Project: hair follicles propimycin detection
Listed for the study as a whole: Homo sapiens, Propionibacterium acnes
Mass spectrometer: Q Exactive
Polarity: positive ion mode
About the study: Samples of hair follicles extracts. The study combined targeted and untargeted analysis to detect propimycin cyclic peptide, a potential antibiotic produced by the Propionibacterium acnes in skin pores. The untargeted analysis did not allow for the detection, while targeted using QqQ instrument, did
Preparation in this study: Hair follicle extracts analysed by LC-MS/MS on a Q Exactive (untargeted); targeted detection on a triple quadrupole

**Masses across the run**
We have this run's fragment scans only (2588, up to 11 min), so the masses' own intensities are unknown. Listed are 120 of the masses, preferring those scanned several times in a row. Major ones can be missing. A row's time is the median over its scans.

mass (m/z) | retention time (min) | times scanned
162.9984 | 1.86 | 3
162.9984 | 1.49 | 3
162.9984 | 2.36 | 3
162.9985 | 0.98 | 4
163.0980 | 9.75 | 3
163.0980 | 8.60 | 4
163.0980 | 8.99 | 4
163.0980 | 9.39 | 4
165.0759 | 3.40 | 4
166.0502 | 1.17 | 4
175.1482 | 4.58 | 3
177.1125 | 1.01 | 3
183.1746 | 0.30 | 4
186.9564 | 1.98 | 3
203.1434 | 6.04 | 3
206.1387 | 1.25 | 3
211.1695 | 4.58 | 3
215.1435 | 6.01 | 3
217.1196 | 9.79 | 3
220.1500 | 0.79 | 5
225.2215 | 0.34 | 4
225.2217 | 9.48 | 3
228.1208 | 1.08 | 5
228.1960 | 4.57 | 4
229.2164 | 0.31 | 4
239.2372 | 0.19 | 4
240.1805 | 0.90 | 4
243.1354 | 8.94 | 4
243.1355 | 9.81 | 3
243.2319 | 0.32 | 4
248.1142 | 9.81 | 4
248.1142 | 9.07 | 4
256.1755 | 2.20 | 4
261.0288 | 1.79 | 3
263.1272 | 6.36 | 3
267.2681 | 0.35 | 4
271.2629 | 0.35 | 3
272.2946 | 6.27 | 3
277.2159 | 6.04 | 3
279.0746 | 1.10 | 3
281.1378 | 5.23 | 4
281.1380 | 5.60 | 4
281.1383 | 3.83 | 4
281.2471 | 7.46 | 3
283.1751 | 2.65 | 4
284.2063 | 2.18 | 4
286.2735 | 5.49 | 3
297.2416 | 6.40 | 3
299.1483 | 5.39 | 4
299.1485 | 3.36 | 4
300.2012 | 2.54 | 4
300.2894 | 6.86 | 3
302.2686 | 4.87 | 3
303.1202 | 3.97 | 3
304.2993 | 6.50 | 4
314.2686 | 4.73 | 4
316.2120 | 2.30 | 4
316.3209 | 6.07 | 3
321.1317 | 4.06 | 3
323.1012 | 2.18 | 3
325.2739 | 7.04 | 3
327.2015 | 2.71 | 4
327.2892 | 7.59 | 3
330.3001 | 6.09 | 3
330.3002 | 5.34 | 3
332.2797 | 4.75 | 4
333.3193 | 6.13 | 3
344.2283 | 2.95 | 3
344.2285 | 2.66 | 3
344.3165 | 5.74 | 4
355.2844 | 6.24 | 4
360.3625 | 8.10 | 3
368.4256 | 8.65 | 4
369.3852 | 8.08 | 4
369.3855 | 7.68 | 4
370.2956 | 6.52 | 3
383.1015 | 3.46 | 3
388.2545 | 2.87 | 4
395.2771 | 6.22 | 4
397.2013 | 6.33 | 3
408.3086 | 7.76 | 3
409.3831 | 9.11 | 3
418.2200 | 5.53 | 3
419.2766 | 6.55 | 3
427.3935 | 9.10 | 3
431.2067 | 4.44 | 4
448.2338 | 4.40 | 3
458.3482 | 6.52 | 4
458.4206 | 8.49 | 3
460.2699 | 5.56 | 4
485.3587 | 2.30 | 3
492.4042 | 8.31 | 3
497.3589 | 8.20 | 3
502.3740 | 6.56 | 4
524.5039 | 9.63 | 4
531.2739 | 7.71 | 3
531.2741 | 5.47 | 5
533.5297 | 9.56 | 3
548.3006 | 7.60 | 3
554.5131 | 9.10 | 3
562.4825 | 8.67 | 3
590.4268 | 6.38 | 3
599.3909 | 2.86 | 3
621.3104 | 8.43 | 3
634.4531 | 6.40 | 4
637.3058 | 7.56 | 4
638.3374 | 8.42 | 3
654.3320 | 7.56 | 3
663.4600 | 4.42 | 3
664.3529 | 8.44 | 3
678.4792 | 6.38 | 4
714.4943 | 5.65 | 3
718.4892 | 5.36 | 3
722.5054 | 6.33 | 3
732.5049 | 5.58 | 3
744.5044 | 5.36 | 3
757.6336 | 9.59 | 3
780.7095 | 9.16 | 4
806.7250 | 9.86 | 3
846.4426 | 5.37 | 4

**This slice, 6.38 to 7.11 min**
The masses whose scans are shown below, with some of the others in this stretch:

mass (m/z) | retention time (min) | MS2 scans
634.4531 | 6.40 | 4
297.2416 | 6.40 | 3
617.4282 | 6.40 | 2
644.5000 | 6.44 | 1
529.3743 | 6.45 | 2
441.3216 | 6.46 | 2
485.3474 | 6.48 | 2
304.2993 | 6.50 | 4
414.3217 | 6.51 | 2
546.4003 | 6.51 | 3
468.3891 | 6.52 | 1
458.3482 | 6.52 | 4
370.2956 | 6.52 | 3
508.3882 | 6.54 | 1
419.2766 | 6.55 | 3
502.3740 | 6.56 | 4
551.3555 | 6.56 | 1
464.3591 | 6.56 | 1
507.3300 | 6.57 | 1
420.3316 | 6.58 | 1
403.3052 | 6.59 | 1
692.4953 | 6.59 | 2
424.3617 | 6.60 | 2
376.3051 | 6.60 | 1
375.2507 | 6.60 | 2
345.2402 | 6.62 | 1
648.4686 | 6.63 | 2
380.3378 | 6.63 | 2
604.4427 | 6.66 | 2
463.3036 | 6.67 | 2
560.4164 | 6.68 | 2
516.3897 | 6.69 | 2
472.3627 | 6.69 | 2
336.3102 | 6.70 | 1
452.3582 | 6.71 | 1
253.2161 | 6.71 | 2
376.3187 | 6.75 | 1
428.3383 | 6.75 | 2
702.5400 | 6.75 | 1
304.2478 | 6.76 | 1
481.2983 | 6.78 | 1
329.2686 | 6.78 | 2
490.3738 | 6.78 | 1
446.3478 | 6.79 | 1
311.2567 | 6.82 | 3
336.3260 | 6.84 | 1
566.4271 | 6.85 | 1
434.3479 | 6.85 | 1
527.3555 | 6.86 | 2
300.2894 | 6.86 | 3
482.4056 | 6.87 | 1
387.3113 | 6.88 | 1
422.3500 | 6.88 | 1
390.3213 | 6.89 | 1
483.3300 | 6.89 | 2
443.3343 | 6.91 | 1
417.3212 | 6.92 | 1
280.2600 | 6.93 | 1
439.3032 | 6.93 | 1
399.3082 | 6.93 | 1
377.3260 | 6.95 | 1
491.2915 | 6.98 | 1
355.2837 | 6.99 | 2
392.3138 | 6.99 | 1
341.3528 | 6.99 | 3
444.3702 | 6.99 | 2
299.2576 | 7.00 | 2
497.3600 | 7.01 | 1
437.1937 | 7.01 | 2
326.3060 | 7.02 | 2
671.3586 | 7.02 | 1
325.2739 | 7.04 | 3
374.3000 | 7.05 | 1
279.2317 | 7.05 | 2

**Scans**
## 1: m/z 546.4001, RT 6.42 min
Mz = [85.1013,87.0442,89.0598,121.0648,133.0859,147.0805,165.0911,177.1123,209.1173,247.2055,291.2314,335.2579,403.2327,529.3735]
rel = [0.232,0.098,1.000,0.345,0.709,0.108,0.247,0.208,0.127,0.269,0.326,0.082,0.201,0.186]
[M+NH4]+ of C29H52O8; a weak lead is CCCCCCCCCc1ccc(OCCOCCOCCOCCOCCOCCOCCO)cc1 or something close to it.
Assigned peaks: m/z 85.1013 C6H13+; m/z 87.0442 C4H7O2+; m/z 121.0648 C8H9O+; m/z 147.0805 C10H11O+; m/z 165.0911 C10H13O2+; m/z 209.1173 C12H17O3+; m/z 247.2055 C17H27O+; m/z 291.2314 C19H31O2+; m/z 403.2327 C20H35O8+; m/z 529.3735 C29H53O8+ (loss of NH3)
Ranked candidates for C29H52O8 [M+NH4]+: 22% CCCCCCCCCc1ccc(OCCOCCOCCOCCOCCOCCOCCO)cc1; 18% CCCCCCC(C)(C)c1ccc(OCCOCCOCCOCCOCCOCCOCCO)cc1; 60% none of these

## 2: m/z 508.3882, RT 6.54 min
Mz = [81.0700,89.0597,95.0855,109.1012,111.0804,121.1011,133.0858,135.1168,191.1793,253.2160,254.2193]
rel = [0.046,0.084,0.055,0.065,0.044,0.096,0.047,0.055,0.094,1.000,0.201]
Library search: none. No formula scored well. Low-mass fragments fit 109.1012 C8H13+, 95.0855 C7H11+, 89.0597 C4H9O2+.

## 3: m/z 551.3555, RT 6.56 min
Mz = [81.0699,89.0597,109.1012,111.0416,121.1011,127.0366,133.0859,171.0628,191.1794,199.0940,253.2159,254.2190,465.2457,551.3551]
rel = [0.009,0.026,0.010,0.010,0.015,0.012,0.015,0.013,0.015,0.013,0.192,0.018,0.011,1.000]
Comes out with scan 1, and the two masses fit one molecule, C29H52O8, as [M+NH4]+ there and [M+Na]+ here. [M+Na]+ of C29H52O8; a weak lead is CCCCCCCCCc1ccc(OCCOCCOCCOCCOCCOCCOCCO)cc1 or something close to it. Another ion of the same compound would help confirm this.
Assigned peaks: m/z 81.0699 C6H9+; m/z 109.1012 C8H13+; m/z 111.0416 C4H8NaO2+; m/z 127.0366 C4H8NaO3+; m/z 171.0628 C6H12NaO4+; m/z 191.1794 C14H23+; m/z 199.0940 C8H16NaO4+; m/z 253.2159 C16H29O2+; m/z 465.2457 C23H38NaO8+ (loss of C6H14); m/z 551.3551 C29H52NaO8+ (precursor)

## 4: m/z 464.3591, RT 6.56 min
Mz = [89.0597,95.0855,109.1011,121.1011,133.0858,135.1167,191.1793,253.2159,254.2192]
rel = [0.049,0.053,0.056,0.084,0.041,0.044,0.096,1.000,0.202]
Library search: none. Tentative formulas, best first: C24H50NO7+ 0.42. Low-mass fragments fit 109.1011 C8H13+, 95.0855 C7H11+.

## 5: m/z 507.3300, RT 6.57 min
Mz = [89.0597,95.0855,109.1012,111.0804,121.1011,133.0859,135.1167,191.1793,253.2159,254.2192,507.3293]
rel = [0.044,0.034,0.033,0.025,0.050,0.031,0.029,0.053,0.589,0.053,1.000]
Likely formula C27H48O7 ([M+Na]+, ion C27H48NaO7+). Another ion of the same compound would help confirm this.
Assigned peaks: m/z 95.0855 C7H11+; m/z 109.1012 C8H13+; m/z 111.0804 C7H11O+; m/z 191.1793 C14H23+; m/z 253.2159 C16H29O2+; m/z 507.3293 C27H48NaO7+ (precursor)

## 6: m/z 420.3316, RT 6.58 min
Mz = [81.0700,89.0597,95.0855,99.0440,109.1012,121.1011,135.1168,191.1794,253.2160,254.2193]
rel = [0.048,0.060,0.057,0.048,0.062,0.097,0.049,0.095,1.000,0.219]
Best ion formula, uncertain: C22H46NO6+. Another ion of the same compound would help confirm this. Some main peaks are unassigned, so the spectrum may be mixed.

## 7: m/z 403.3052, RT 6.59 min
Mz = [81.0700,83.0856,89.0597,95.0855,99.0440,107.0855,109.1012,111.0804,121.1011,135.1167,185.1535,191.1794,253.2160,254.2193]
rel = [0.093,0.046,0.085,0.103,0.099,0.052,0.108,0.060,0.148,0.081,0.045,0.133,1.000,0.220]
Likely formula C22H42O6 ([M+H]+, ion C22H43O6+).
Assigned peaks: m/z 81.0700 C6H9+; m/z 83.0856 C6H11+; m/z 95.0855 C7H11+; m/z 99.0440 C5H7O2+; m/z 107.0855 C8H11+; m/z 109.1012 C8H13+; m/z 111.0804 C7H11O+; m/z 185.1535 C11H21O2+; m/z 191.1794 C14H23+; m/z 253.2160 C16H29O2+

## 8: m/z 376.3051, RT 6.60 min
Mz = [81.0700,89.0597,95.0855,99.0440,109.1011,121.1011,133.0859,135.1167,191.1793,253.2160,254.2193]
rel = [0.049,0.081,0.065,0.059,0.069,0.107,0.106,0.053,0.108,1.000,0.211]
Best ion formula, uncertain: C20H42NO5+. Another ion of the same compound would help confirm this. Some main peaks are unassigned, so the spectrum may be mixed.

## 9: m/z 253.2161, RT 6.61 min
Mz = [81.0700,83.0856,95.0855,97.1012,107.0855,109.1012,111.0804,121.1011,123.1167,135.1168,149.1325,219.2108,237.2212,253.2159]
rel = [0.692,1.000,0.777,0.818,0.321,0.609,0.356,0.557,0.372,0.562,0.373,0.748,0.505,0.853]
Best ion formula, uncertain: C16H29O2+.
Assigned peaks: m/z 81.0700 C6H9+; m/z 83.0856 C6H11+; m/z 95.0855 C7H11+; m/z 97.1012 C7H13+; m/z 107.0855 C8H11+; m/z 109.1012 C8H13+; m/z 111.0804 C7H11O+; m/z 149.1325 C11H17+; m/z 253.2159 C16H29O2+ (precursor)

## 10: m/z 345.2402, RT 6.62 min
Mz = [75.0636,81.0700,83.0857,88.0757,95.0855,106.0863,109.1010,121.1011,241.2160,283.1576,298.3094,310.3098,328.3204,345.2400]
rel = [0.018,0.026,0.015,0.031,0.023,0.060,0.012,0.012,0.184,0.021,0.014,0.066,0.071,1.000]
The ion is C20H34NaO3+. Another ion of the same compound would help confirm this.

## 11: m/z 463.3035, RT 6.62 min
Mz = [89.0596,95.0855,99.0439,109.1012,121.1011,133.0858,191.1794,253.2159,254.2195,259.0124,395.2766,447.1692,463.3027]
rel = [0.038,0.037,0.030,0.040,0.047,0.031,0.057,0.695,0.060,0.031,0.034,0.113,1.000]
Likely formula C25H44O6 ([M+Na]+, ion C25H44NaO6+). Another ion of the same compound would help confirm this.
Assigned peaks: m/z 95.0855 C7H11+; m/z 99.0439 C5H7O2+; m/z 109.1012 C8H13+; m/z 191.1794 C14H23+; m/z 253.2159 C16H29O2+; m/z 395.2766 C21H40NaO5+ (loss of C4H4O); m/z 463.3027 C25H44NaO6+ (precursor)

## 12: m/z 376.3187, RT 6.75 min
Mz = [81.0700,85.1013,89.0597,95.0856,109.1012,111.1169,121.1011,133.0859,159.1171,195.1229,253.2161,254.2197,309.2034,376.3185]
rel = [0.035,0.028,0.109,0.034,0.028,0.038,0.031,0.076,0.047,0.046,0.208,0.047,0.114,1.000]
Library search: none. No formula scored well. Low-mass fragments fit 159.1171 C12H15+, 133.0859 C6H13O3+, 111.1169 C8H15+, 109.1012 C8H13+, 95.0856 C7H11+, 89.0597 C4H9O2+, 85.1013 C6H13+, 81.0700 C6H9+.

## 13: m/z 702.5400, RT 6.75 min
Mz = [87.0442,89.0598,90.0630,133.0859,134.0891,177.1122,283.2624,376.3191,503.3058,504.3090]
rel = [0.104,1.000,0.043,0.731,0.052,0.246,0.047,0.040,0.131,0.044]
Likely formula C35H72O12 ([M+NH4]+, ion C35H76NO12+).
Assigned peaks: m/z 87.0442 C4H7O2+; m/z 89.0598 C4H9O2+; m/z 133.0859 C6H13O3+; m/z 177.1122 C8H17O4+; m/z 283.2624 C18H35O2+; m/z 503.3058 C22H47O12+
Ranked candidates for C35H72O12 [M+NH4]+: 46% CCCCCCCCCCCCCOCCOCCOCCOCCOCCOCCOCCOCCOCCOCCOCCO; 4% CC(C)CCCCCCCCCCOCCOCCOCCOCCOCCOCCOCCOCCOCCOCCOCCO; 50% none of these

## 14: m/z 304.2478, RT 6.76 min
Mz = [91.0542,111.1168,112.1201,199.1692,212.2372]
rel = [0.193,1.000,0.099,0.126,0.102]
Likely 2,2,4-Trimethyl-1,3-pentadienol diisobutyrate, CC(C)C(=O)OCC(C)(C)C(OC(=O)C(C)C)C(C)C (C16H30O4, [M+NH4]+).
Assigned peaks: m/z 91.0542 C7H7+; m/z 111.1168 C8H15+; m/z 199.1692 C12H23O2+; m/z 212.2372 C14H30N+ (loss of C2H4O4)
Ranked candidates for C16H30O4 [M+NH4]+: 82% 2,2,4-Trimethyl-1,3-pentadienol diisobutyrate, CC(C)C(=O)OCC(C)(C)C(OC(=O)C(C)C)C(C)C; 4% (3-butanoyloxy-2,2,4-trimethylpentyl) butanoate, CCCC(=O)OCC(C)(C)C(OC(=O)CCC)C(C)C; 14% none of these

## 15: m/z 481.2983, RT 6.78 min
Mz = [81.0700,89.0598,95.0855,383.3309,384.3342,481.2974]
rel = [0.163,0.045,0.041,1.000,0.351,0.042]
[M+H]+ of C27H44O5S; a weak lead is CC(C)CCCC(C)C1CCC2C3C(=O)C=C4CC(OS(=O)(=O)O)CCC4(C)C3CCC12C or something close to it. Likely class: Steroids and steroid derivatives.
Assigned peaks: m/z 81.0700 C6H9+; m/z 95.0855 C7H11+; m/z 383.3309 C27H43O+ (loss of H2O4S); m/z 481.2974 C27H45O5S+ (precursor)
Ranked candidates for C27H44O5S [M+H]+: 37% CC(C)CCCC(C)C1CCC2C3C(=O)C=C4CC(OS(=O)(=O)O)CCC4(C)C3CCC12C; 3% CC(C)CCCC(C)C1CCC2C3CC(=O)C4=CC(OS(=O)(=O)O)CCC4(C)C3CCC12C (in silico); 60% none of these

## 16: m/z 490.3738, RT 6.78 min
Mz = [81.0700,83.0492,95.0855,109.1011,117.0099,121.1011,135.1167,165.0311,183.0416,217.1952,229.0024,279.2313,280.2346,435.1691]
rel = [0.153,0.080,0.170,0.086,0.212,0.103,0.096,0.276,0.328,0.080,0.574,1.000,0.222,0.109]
Best ion formula, uncertain: C26H52NO7+. This spectrum alone may not be enough to confirm it. Some main peaks are unassigned, so the spectrum may be mixed.

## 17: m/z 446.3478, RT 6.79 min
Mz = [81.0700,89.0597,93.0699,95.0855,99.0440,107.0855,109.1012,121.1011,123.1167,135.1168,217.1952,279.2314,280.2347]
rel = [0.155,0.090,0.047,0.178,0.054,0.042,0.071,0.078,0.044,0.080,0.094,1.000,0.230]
Best ion formula, uncertain: C24H48NO6+. Another ion of the same compound would help confirm this. Some main peaks are unassigned, so the spectrum may be mixed.

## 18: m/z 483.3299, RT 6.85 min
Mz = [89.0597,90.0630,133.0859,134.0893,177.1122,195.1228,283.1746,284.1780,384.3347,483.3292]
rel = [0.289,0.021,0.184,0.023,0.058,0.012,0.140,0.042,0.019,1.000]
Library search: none. No formula scored well. Low-mass fragments fit 133.0859 C6H13O3+, 89.0597 C4H9O2+.

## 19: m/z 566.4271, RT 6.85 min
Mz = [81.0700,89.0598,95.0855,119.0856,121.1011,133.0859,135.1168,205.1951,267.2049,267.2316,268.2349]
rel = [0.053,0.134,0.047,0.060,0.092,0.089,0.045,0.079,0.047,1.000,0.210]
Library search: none. Tentative formulas, best first: C29H60NO9+ 0.59. If right, neutral C29H56O9, [M+NH4]+. Under C29H60NO9+: fragment formulas: 267.2316 C17H31O2+, 205.1951 C15H25+, 133.0859 C6H13O3+, 119.0856 C9H11+, 95.0855 C7H11+, 89.0598 C4H9O2+, 81.0700 C6H9+.

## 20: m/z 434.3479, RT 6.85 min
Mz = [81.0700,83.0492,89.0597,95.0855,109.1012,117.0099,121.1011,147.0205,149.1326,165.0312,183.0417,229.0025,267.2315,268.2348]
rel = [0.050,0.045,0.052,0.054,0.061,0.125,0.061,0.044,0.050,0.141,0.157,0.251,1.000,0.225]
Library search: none. No formula scored well. Low-mass fragments fit 149.1326 C11H17+, 109.1012 C8H13+, 95.0855 C7H11+, 89.0597 C4H9O2+.

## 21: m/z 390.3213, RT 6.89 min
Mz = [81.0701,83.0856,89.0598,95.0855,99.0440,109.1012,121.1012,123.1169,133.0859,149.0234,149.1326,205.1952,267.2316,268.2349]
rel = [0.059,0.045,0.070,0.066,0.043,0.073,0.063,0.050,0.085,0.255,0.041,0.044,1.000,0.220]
Best ion formula, uncertain: C21H44NO5+. Another ion of the same compound would help confirm this. Some main peaks are unassigned, so the spectrum may be mixed.

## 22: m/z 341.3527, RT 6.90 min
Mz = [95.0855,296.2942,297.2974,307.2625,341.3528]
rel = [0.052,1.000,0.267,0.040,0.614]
[M+H]+ of C21H44N2O; a weak lead is N-[3-(dimethylamino)propyl]hexadecanamide, CCCCCCCCCCCCCCCC(=O)NCCCN(C)C or something close to it.
Assigned peaks: m/z 95.0855 C7H11+; m/z 296.2942 C19H38NO+ (loss of C2H7N); m/z 341.3528 C21H45N2O+ (precursor)

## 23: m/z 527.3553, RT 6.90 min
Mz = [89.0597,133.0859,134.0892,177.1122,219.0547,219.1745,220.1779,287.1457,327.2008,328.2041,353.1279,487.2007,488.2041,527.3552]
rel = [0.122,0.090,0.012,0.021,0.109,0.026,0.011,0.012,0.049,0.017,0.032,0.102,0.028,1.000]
Likely formula C27H52O8 ([M+Na]+, ion C27H52NaO8+). Another ion of the same compound would help confirm this.
Assigned peaks: m/z 219.1745 C15H23O+; m/z 287.1457 C12H24NaO6+; m/z 327.2008 C14H31O8+; m/z 527.3552 C27H52NaO8+ (precursor)

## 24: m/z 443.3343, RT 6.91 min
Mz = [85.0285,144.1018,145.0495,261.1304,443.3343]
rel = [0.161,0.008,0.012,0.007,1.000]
Likely formula C23H48O6 ([M+Na]+, ion C23H48NaO6+). Another ion of the same compound would help confirm this.
Assigned peaks: m/z 85.0285 C4H5O2+; m/z 145.0495 C6H9O4+; m/z 261.1304 C10H22NaO6+; m/z 443.3343 C23H48NaO6+ (precursor)

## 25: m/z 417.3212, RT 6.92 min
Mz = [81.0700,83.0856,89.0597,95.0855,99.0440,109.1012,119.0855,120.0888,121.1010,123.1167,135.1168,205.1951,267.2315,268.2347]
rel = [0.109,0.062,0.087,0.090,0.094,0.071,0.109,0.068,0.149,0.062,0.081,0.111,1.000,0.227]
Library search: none. Tentative formulas, best first: C23H45O6+ 0.60. If right, neutral C23H44O6, [M+H]+. Under C23H45O6+: assigned product ions: 267.2315 C17H31O2+, 205.1951 C15H25+, 119.0855 C9H11+, 109.1012 C8H13+, 99.0440 C5H7O2+, 95.0855 C7H11+, 83.0856 C6H11+, 81.0700 C6H9+.

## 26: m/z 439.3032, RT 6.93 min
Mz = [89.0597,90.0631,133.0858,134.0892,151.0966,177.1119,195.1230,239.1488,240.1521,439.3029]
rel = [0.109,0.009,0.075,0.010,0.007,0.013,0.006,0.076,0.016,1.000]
Best ion formula, uncertain: C23H44NaO6+.
Assigned peaks: m/z 151.0966 C6H15O4+; m/z 195.1230 C8H19O5+; m/z 239.1488 C10H23O6+; m/z 439.3029 C23H44NaO6+ (precursor)

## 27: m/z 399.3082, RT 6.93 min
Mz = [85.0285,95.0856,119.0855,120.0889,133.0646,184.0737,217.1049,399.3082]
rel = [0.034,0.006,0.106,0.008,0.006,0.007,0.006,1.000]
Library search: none. Tentative formulas, best first: C21H44NaO5+ 0.11. Low-mass fragments fit 119.0855 C9H11+, 95.0856 C7H11+, 85.0285 C4H5O2+.

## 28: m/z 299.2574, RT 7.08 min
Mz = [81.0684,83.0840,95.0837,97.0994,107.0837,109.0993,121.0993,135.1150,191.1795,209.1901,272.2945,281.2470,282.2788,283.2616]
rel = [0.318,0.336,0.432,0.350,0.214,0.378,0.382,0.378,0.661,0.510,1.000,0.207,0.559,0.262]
The ion is C18H35O3+. A better scan would help confirm this. Some main peaks are unassigned, so the spectrum may be mixed.

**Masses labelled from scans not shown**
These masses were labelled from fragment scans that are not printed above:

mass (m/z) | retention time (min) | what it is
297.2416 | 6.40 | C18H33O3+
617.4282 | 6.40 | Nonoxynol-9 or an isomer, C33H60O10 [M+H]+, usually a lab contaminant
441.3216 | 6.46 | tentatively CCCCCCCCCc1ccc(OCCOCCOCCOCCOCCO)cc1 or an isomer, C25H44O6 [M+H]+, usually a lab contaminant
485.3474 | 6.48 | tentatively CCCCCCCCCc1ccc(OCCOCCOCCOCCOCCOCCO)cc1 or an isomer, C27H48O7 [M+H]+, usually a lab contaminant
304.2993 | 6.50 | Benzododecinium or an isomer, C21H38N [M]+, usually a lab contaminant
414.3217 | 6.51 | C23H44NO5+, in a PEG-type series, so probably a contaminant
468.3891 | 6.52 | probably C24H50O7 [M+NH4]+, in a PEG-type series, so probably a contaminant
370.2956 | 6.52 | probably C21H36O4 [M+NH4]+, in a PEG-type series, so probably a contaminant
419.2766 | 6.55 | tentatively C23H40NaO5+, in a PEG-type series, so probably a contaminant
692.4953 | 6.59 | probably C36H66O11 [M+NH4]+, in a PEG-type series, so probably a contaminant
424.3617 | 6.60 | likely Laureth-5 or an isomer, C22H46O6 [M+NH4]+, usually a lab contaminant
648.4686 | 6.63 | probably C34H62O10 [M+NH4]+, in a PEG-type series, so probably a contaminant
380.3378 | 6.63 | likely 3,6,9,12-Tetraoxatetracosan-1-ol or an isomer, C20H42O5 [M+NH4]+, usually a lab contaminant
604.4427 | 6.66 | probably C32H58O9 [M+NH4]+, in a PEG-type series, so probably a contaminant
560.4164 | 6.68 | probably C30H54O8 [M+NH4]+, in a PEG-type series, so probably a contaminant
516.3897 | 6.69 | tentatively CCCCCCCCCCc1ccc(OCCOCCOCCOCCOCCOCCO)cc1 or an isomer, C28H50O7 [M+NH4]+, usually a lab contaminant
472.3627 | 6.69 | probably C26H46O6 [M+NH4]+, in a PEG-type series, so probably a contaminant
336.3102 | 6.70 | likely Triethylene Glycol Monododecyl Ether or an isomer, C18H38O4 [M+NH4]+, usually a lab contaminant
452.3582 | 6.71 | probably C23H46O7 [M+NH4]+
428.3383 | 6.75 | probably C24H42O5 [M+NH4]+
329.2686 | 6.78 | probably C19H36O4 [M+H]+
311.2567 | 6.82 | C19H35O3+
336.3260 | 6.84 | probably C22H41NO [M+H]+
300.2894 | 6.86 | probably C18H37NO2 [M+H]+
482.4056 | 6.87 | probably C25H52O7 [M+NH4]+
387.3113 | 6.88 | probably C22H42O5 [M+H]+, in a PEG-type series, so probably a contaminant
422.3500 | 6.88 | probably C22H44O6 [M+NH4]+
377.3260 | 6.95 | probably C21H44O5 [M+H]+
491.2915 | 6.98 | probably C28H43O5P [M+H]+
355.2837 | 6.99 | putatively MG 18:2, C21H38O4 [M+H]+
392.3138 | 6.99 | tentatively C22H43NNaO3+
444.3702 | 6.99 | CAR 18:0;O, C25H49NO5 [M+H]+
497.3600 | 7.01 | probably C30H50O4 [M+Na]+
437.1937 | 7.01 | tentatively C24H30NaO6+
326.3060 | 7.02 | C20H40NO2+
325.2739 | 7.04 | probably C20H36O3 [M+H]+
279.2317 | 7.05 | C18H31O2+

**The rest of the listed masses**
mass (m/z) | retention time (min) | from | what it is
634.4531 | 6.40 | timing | probably [M+NH4]+ of the molecule that gives 617.4282 (Nonoxynol-9 or an isomer), usually a lab contaminant
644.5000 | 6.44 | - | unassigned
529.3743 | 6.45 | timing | probably [M+H]+ of the molecule that gives 546.4003 (tentatively CCCCCCCCCc1ccc(OCCOCCOCCOCCOCCOCCOCCO)cc1 or an isomer), usually a lab contaminant
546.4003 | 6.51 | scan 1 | tentatively CCCCCCCCCc1ccc(OCCOCCOCCOCCOCCOCCOCCO)cc1 or an isomer, C29H52O8 [M+NH4]+, usually a lab contaminant
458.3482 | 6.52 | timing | probably [M+NH4]+ of the molecule that gives 441.3216 (tentatively CCCCCCCCCc1ccc(OCCOCCOCCOCCOCCO)cc1 or an isomer), usually a lab contaminant
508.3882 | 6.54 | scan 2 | unassigned
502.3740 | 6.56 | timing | probably [M+NH4]+ of the molecule that gives 485.3474 (tentatively CCCCCCCCCc1ccc(OCCOCCOCCOCCOCCOCCO)cc1 or an isomer), usually a lab contaminant
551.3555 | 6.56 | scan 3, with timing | probably [M+Na]+ of the molecule that gives 546.4003 (tentatively CCCCCCCCCc1ccc(OCCOCCOCCOCCOCCOCCOCCO)cc1 or an isomer), usually a lab contaminant
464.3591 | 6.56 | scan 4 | unassigned
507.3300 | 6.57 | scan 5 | probably C27H48O7 [M+Na]+, in a PEG-type series, so probably a contaminant
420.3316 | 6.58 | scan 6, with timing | probably [M+NH4]+ of the molecule that gives 403.3052 (C22H42O6)
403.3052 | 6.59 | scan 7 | probably C22H42O6 [M+H]+
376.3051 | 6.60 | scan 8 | tentatively C20H42NO5+ (the spectrum may be mixed)
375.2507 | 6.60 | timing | probably [M+Na]+ of the molecule that gives 370.2956 (C21H36O4), in a PEG-type series, so probably a contaminant
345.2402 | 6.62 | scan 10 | probably C20H34NaO3+
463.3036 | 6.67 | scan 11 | probably C25H44O6 [M+Na]+, in a PEG-type series, so probably a contaminant
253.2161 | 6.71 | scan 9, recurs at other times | tentatively C16H29O2+ (perhaps background, or a peak's tail)
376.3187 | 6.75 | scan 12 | unassigned
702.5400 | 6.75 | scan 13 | probably C35H72O12 [M+NH4]+
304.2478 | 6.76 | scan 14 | likely 2,2,4-Trimethyl-1,3-pentadienol diisobutyrate, C16H30O4 [M+NH4]+, usually a lab contaminant
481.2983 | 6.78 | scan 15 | tentatively CC(C)CCCC(C)C1CCC2C3C(=O)C=C4CC(OS(=O)(=O)O)CCC4(C)C3CCC12C or an isomer, C27H44O5S [M+H]+
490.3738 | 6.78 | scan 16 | tentatively C26H52NO7+ (the spectrum may be mixed)
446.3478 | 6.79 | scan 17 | tentatively C24H48NO6+ (the spectrum may be mixed)
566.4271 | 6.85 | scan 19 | unassigned
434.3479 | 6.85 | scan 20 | unassigned
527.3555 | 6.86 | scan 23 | probably C27H52O8 [M+Na]+
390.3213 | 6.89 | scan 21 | tentatively C21H44NO5+ (the spectrum may be mixed)
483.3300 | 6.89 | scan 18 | unassigned
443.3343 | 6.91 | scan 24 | probably C23H48O6 [M+Na]+
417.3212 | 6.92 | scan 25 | unassigned
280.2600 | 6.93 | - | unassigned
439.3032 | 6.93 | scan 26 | tentatively C23H44NaO6+
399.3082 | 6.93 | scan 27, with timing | probably [M+Na]+ of the molecule that gives 377.3260 (C21H44O5)
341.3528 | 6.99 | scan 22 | tentatively N-[3-(dimethylamino)propyl]hexadecanamide or an isomer, C21H44N2O [M+H]+, usually a lab contaminant
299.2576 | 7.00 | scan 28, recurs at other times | probably C18H35O3+ (the spectrum may be mixed) (perhaps background, or a peak's tail)
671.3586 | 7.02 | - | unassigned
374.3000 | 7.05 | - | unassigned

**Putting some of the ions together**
- At 6.40 min, 2 masses probably come from one molecule, Nonoxynol-9 or an isomer (C33H60O10), usually a lab contaminant: 617.4282 [M+H]+ and 634.4531 [M+NH4]+.
- At 6.46 min, 2 masses probably come from one molecule, tentatively CCCCCCCCCc1ccc(OCCOCCOCCOCCOCCO)cc1 or an isomer (C25H44O6), usually a lab contaminant: 441.3216 [M+H]+ and 458.3482 [M+NH4]+.
- At 6.48 min, 2 masses probably come from one molecule, tentatively CCCCCCCCCc1ccc(OCCOCCOCCOCCOCCOCCO)cc1 or an isomer (C27H48O7), usually a lab contaminant: 485.3474 [M+H]+ and 502.3740 [M+NH4]+.
- At 6.51 min, 3 masses probably come from one molecule, tentatively CCCCCCCCCc1ccc(OCCOCCOCCOCCOCCOCCOCCO)cc1 or an isomer (C29H52O8), usually a lab contaminant: 546.4003 [M+NH4]+, 529.3743 [M+H]+ and 551.3555 [M+Na]+.
- At 6.52 min, 2 masses probably come from one molecule, C21H36O4, in a PEG-type series, so probably a contaminant: 370.2956 [M+NH4]+ and 375.2507 [M+Na]+.
- At 6.59 min, 2 masses probably come from one molecule, C22H42O6: 403.3052 [M+H]+ and 420.3316 [M+NH4]+.
- At 6.95 min, 2 masses probably come from one molecule, C21H44O5: 377.3260 [M+H]+ and 399.3082 [M+Na]+.